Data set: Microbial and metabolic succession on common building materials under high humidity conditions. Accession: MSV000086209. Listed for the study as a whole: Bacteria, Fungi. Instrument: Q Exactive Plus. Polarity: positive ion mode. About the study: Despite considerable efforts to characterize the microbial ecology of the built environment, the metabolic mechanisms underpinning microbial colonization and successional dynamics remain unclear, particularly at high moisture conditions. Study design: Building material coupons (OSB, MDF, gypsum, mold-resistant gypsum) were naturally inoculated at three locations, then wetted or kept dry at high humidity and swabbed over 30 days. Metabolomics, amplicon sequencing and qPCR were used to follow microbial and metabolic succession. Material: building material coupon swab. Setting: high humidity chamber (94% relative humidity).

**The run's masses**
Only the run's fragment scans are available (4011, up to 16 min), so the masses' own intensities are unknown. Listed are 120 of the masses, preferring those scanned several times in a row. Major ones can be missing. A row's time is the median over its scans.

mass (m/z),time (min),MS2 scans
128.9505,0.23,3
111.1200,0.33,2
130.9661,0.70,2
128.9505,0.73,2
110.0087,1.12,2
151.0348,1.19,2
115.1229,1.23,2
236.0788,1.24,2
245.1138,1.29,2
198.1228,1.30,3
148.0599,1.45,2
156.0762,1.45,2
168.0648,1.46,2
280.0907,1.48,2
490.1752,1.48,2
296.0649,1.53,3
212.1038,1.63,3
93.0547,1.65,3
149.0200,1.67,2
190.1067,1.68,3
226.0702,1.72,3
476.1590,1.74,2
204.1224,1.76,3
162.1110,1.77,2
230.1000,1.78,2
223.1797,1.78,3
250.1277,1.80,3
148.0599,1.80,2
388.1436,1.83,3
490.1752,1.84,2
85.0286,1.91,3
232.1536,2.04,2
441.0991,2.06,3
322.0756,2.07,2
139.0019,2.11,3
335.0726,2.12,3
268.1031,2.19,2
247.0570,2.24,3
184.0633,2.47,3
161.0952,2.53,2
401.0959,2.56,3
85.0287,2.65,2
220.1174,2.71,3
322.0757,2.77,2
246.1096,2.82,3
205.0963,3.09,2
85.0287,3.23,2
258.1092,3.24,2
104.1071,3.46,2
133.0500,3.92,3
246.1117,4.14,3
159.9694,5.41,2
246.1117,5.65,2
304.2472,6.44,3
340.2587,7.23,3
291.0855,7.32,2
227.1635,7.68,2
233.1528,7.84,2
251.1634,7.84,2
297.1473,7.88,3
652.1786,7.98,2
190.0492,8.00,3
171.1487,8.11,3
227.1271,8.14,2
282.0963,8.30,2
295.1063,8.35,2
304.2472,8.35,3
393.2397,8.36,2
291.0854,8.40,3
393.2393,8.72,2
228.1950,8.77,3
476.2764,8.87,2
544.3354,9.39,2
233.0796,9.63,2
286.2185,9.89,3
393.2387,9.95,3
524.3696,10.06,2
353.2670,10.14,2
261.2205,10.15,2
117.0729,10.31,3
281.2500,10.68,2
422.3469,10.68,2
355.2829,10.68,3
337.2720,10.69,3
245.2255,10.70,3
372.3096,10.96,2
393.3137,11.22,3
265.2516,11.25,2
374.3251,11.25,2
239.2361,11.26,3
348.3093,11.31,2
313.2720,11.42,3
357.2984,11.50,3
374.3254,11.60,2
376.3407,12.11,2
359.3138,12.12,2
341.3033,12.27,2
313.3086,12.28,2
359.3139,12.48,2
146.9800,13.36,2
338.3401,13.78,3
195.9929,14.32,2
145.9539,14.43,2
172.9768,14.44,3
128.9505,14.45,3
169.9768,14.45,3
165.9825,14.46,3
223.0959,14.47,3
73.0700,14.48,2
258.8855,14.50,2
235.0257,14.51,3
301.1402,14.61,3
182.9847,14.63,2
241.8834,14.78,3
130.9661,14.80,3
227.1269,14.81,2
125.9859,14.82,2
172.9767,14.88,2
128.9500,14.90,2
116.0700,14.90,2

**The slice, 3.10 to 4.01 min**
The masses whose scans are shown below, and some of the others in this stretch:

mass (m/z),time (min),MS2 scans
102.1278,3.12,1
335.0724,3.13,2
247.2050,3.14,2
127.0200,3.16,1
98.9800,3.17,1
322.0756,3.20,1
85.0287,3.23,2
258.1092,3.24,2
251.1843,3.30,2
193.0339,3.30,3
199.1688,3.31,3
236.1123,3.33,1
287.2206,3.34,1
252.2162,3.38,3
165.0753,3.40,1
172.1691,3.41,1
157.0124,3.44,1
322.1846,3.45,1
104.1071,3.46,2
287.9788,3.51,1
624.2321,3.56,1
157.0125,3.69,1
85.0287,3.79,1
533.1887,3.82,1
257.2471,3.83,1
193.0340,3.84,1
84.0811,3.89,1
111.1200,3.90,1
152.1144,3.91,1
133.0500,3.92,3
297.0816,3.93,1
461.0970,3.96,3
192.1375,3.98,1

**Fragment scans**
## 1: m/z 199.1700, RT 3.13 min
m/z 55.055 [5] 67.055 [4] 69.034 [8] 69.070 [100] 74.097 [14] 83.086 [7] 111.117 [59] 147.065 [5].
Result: Ion C12H23O2+, likely [M+H]+ of C12H22O2; structure open. (p = 0.89).
Peak assignments:
- m/z 55.055 C4H7+
- m/z 67.055 C5H7+
- m/z 69.034 C4H5O+
- m/z 69.070 C5H9+
- m/z 83.086 C6H11+
- m/z 111.117 C8H15+

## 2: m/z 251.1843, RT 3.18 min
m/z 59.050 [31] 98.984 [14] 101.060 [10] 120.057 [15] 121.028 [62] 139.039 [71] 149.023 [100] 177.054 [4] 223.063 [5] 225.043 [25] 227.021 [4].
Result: Ion formula probably C12H27O5+. This spectrum alone may not be enough to confirm it. Much of the strong signal is not assigned to this ion.

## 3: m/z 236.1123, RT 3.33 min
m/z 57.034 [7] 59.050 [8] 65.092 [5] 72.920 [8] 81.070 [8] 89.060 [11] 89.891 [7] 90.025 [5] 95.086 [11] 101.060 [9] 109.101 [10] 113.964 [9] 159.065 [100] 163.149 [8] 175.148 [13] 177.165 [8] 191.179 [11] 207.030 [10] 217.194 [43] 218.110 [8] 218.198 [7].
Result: Tentatively triacetin, CC(=O)OCC(COC(C)=O)OC(C)=O (C9H14O6, [M+NH4]+). (p = 0.52).
Possible structures for C9H14O6 [M+NH4]+ (probability):
- triacetin, CC(=O)OCC(COC(C)=O)OC(C)=O 52%
- 1,1-diacetyloxypropan-2-yl acetate, CC(=O)OC(C)C(OC(C)=O)OC(C)=O 15%
- something else 33%
Peak assignments:
- m/z 57.034 C3H5O+
- m/z 59.050 C3H7O+
- m/z 81.070 C6H9+
- m/z 89.060 C4H9O2+
- m/z 95.086 C7H11+
- m/z 101.060 C5H9O2+
- m/z 109.101 C8H13+
- m/z 159.065 C7H11O4+

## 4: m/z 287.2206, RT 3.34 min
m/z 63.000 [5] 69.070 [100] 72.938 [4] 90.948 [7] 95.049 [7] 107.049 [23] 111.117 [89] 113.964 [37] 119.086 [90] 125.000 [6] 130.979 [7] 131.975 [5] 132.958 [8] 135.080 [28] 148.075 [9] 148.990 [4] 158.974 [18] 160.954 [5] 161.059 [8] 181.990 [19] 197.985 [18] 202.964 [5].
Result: Likely 2,2,4-Trimethyl-1,3-pentadienol diisobutyrate, CC(C)C(=O)OCC(C)(C)C(OC(=O)C(C)C)C(C)C (C16H30O4, [M+H]+). (p = 0.88). Class: Carboxylic acids and derivatives. A better scan would help confirm this.
Possible structures for C16H30O4 [M+H]+ (probability):
- 2,2,4-Trimethyl-1,3-pentadienol diisobutyrate, CC(C)C(=O)OCC(C)(C)C(OC(=O)C(C)C)C(C)C 88%
- something else 12%
Peak assignments:
- m/z 69.070 C5H9+
- m/z 95.049 C6H7O+
- m/z 107.049 C7H7O+
- m/z 111.117 C8H15+
- m/z 119.086 C9H11+
- m/z 135.080 C9H11O+

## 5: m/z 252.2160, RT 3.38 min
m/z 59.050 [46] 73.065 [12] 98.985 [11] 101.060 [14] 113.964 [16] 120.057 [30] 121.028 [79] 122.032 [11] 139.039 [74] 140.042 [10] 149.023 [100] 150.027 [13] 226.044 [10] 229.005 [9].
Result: Ion formula probably C12H30NO4+. This spectrum alone may not be enough to confirm it. Much of the strong signal is not assigned to this ion.

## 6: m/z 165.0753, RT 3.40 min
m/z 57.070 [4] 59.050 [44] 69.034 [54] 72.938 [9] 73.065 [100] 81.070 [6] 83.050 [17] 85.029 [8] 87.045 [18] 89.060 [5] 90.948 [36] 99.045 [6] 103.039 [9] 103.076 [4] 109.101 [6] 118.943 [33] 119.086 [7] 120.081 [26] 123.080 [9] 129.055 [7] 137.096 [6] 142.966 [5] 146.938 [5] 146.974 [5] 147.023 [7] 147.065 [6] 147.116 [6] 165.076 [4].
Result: Ranked ion formulas (unconfirmed): C6H13O5+ 0.92. Assuming C6H13O5+: fragments: 147.065 C6H11O4+, 129.055 C6H9O3+, 103.076 C5H11O2+, 103.039 C4H7O3+, 99.045 C5H7O2+, 89.060 C4H9O2+, 87.045 C4H7O2+, 85.029 C4H5O2+, 83.050 C5H7O+, 73.065 C4H9O+, 69.034 C4H5O+, 59.050 C3H7O+, 57.070 C4H9+.

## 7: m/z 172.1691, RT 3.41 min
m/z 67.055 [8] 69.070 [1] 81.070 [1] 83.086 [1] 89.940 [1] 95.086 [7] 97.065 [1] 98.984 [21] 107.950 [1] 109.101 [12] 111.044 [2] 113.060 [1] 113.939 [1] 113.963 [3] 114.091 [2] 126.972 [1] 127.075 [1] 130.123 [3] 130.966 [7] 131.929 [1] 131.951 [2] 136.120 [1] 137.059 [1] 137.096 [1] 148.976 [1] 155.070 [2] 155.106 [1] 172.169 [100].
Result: Ion formula probably C10H22NO+.

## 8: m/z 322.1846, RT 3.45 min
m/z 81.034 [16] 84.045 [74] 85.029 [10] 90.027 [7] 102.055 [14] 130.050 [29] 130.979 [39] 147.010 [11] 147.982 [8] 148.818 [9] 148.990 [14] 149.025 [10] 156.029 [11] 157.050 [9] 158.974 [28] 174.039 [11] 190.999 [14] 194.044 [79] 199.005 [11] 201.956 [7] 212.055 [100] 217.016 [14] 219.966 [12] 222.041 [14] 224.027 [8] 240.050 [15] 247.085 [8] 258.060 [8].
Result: Fragments with one fitting formula: 130.050 C5H8NO3+, 102.055 C4H8NO2+, 85.029 C4H5O2+, 84.045 C4H6NO+, 81.034 C5H5O+.

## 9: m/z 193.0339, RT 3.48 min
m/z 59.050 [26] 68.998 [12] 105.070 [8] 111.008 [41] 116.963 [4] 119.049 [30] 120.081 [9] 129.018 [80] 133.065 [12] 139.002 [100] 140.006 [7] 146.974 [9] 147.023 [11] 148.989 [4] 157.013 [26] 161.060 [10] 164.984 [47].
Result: Likely Citric acid, O=C(O)CC(O)(CC(=O)O)C(=O)O (C6H8O7, [M+H]+). (p = 0.71). Class: Carboxylic acids and derivatives.
Possible structures for C6H8O7 [M+H]+ (probability):
- Citric acid, O=C(O)CC(O)(CC(=O)O)C(=O)O 71%
- 2-(dioxiran-3-ylmethyl)-2-hydroxybutanedioic acid, O=C(O)CC(O)(CC1OO1)C(=O)O 8%
- 2-[(3R)-3,5,5-trihydroxy-2-oxooxolan-3-yl]acetic acid, O=C(O)CC1(O)CC(O)(O)OC1=O 7%
- 2-(1-hydroperoxyethenyl)-2-hydroxybutanedioic acid, C=C(OO)C(O)(CC(=O)O)C(=O)O 4%
- something else 10%
Peak assignments:
- m/z 59.050 C3H7O+
- m/z 68.998 C3HO2+
- m/z 111.008 C5H3O3+
- m/z 129.018 C5H5O4+
- m/z 157.013 C6H5O5+

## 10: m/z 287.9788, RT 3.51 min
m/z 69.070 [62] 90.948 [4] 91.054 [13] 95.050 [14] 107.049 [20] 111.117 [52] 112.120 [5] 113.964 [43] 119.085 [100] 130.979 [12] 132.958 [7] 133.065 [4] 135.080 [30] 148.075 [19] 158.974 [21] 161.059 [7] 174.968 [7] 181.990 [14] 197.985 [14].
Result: Fragments with one fitting formula: 69.070 C5H9+.

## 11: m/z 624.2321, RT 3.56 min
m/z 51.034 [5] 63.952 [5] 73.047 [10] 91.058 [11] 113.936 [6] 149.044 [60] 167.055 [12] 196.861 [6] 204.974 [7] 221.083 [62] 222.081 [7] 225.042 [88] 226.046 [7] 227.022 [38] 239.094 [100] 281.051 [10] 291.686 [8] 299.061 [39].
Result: Reads as siloxane background ion. (p = 0.95)

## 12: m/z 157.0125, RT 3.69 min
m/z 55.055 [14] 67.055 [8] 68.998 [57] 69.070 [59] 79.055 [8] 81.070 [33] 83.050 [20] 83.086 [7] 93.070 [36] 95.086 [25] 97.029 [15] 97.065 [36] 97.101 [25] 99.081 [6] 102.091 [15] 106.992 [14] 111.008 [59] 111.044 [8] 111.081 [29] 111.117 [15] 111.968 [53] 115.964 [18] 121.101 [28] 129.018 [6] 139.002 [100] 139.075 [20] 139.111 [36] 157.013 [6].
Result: The ion is C6H5O5+. Possibly formed in the source. Much of the strong signal is not assigned to this ion.

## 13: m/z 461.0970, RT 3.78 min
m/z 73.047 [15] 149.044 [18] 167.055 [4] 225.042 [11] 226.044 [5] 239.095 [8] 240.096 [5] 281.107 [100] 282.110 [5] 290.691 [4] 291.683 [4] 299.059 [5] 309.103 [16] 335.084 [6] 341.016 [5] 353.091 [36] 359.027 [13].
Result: Ranked ion formulas (unconfirmed): C14H26N2O11PS+ 0.11.

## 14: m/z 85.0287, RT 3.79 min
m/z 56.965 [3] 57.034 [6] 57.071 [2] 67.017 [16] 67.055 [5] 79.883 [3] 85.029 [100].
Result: Ion C4H5O2+, likely [M+H]+ of C4H4O2; structure open. (p = 0.89).
Peak assignments:
- m/z 57.034 C3H5O+
- m/z 67.017 C4H3O+
- m/z 85.029 C4H5O2+ precursor

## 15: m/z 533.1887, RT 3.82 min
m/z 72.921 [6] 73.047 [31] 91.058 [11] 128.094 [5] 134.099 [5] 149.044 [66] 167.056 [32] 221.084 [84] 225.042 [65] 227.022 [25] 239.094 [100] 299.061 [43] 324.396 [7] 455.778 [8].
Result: Reads as siloxane background ion. (p = 0.95)

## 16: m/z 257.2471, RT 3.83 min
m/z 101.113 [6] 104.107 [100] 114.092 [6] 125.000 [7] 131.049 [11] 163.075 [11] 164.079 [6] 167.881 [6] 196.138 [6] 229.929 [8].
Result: Ion formula probably C16H33O2+. Much of the strong signal is not assigned to this ion.

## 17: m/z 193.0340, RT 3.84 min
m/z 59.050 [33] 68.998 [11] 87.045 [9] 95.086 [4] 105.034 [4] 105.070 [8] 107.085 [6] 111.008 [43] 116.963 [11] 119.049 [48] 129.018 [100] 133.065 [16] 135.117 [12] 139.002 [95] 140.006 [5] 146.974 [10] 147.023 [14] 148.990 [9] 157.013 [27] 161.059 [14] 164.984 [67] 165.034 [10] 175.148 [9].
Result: Likely Citric acid, O=C(O)CC(O)(CC(=O)O)C(=O)O (C6H8O7, [M+H]+). (p = 0.71). Class: Carboxylic acids and derivatives.
Possible structures for C6H8O7 [M+H]+ (probability):
- Citric acid, O=C(O)CC(O)(CC(=O)O)C(=O)O 71%
- 2-(dioxiran-3-ylmethyl)-2-hydroxybutanedioic acid, O=C(O)CC(O)(CC1OO1)C(=O)O 8%
- 2-[(3R)-3,5,5-trihydroxy-2-oxooxolan-3-yl]acetic acid, O=C(O)CC1(O)CC(O)(O)OC1=O 7%
- 2-(1-hydroperoxyethenyl)-2-hydroxybutanedioic acid, C=C(OO)C(O)(CC(=O)O)C(=O)O 4%
- something else 10%
Peak assignments:
- m/z 59.050 C3H7O+
- m/z 68.998 C3HO2+
- m/z 87.045 C4H7O2+
- m/z 111.008 C5H3O3+
- m/z 129.018 C5H5O4+
- m/z 157.013 C6H5O5+

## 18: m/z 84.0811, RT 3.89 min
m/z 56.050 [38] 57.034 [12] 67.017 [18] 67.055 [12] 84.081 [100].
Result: Ion C5H10N+, likely [M+H]+ of C5H9N; structure open. (p = 0.84).
Possible structures (probability):
- Pentanenitrile, CCCCC#N as [M+H]+ 8%
- Prolinol, OCC1CCCN1 as [M+H-H2O]+ 3%
- something else 89%
Peak assignments:
- m/z 56.050 C3H6N+
- m/z 67.055 C5H7+
- m/z 84.081 C5H10N+ precursor

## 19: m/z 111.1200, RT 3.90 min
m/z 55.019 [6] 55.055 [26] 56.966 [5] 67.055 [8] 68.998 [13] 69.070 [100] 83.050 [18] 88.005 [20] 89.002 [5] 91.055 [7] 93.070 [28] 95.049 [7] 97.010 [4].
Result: No confident match or formula.

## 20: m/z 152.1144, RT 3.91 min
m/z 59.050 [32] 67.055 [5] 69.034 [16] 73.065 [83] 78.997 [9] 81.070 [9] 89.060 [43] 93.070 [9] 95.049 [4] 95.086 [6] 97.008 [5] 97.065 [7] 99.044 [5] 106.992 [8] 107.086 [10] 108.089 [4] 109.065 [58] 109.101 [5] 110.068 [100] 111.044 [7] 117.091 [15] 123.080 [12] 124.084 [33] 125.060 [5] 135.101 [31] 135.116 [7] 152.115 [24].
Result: Ion formula probably C10H15O+. The selected precursor is its M+1 isotope peak.

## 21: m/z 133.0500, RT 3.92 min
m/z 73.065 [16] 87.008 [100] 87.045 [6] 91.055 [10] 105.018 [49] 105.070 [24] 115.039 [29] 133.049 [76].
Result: Ion C5H9O4+, likely [M+H]+ of C5H8O4; structure open. (p = 0.88).
Peak assignments:
- m/z 87.008 C3H3O3+
- m/z 87.045 C4H7O2+
- m/z 105.018 C3H5O4+
- m/z 115.039 C5H7O3+
- m/z 133.049 C5H9O4+ precursor

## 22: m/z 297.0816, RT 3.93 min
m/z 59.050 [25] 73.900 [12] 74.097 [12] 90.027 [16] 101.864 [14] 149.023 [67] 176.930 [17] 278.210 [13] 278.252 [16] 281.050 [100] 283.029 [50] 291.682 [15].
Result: Reads as siloxane background ion. (p = 0.95)

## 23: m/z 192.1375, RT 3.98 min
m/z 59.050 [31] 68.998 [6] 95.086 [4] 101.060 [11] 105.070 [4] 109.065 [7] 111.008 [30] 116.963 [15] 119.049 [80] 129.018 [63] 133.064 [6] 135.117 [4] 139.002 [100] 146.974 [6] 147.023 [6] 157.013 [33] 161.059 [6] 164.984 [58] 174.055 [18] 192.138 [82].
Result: Ion formula probably C12H18NO+. Much of the strong signal is not assigned to this ion.

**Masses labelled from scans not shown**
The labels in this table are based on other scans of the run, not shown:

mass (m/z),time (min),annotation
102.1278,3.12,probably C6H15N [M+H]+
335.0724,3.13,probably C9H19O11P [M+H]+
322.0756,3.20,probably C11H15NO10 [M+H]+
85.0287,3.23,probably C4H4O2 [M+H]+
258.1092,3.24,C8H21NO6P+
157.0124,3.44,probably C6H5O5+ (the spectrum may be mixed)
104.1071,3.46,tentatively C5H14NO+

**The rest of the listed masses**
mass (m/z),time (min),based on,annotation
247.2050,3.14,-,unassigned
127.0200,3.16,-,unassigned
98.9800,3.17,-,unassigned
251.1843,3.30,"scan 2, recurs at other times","tentatively C12H27O5+ (the spectrum may be mixed) (perhaps background, or a peak's tail)"
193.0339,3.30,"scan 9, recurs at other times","likely Citric acid, C6H8O7 [M+H]+ (perhaps background, or a peak's tail)"
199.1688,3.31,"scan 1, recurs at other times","probably C12H22O2 [M+H]+ (perhaps background, or a peak's tail)"
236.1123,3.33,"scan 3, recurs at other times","tentatively triacetin, C9H14O6 [M+NH4]+ (perhaps background, or a peak's tail)"
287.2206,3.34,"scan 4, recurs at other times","likely 2,2,4-Trimethyl-1,3-pentadienol diisobutyrate, C16H30O4 [M+H]+, usually a lab contaminant (perhaps background, or a peak's tail)"
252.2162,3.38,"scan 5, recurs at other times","tentatively C12H30NO4+ (the spectrum may be mixed) (perhaps background, or a peak's tail)"
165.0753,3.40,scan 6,unassigned
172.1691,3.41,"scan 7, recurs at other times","tentatively C10H22NO+ (perhaps background, or a peak's tail)"
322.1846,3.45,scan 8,unassigned
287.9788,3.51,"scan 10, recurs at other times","unassigned (perhaps background, or a peak's tail)"
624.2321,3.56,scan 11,probably a siloxane background ion
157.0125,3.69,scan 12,probably C6H5O5+ (the spectrum may be mixed)
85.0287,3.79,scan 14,probably C4H4O2 [M+H]+
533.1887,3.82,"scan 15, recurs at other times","probably a siloxane background ion (perhaps background, or a peak's tail)"
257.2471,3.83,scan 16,tentatively C16H33O2+ (the spectrum may be mixed)
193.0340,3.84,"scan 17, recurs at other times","likely Citric acid, C6H8O7 [M+H]+ (perhaps background, or a peak's tail)"
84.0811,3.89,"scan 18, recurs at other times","probably C5H9N [M+H]+ (perhaps background, or a peak's tail)"
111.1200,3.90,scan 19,unassigned
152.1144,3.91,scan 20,perhaps an isotope peak of C10H15O+
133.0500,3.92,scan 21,probably C5H8O4 [M+H]+
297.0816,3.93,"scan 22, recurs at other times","probably a siloxane background ion (perhaps background, or a peak's tail)"
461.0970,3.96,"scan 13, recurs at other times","unassigned (perhaps background, or a peak's tail)"
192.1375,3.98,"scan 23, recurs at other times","tentatively C12H18NO+ (the spectrum may be mixed) (perhaps background, or a peak's tail)"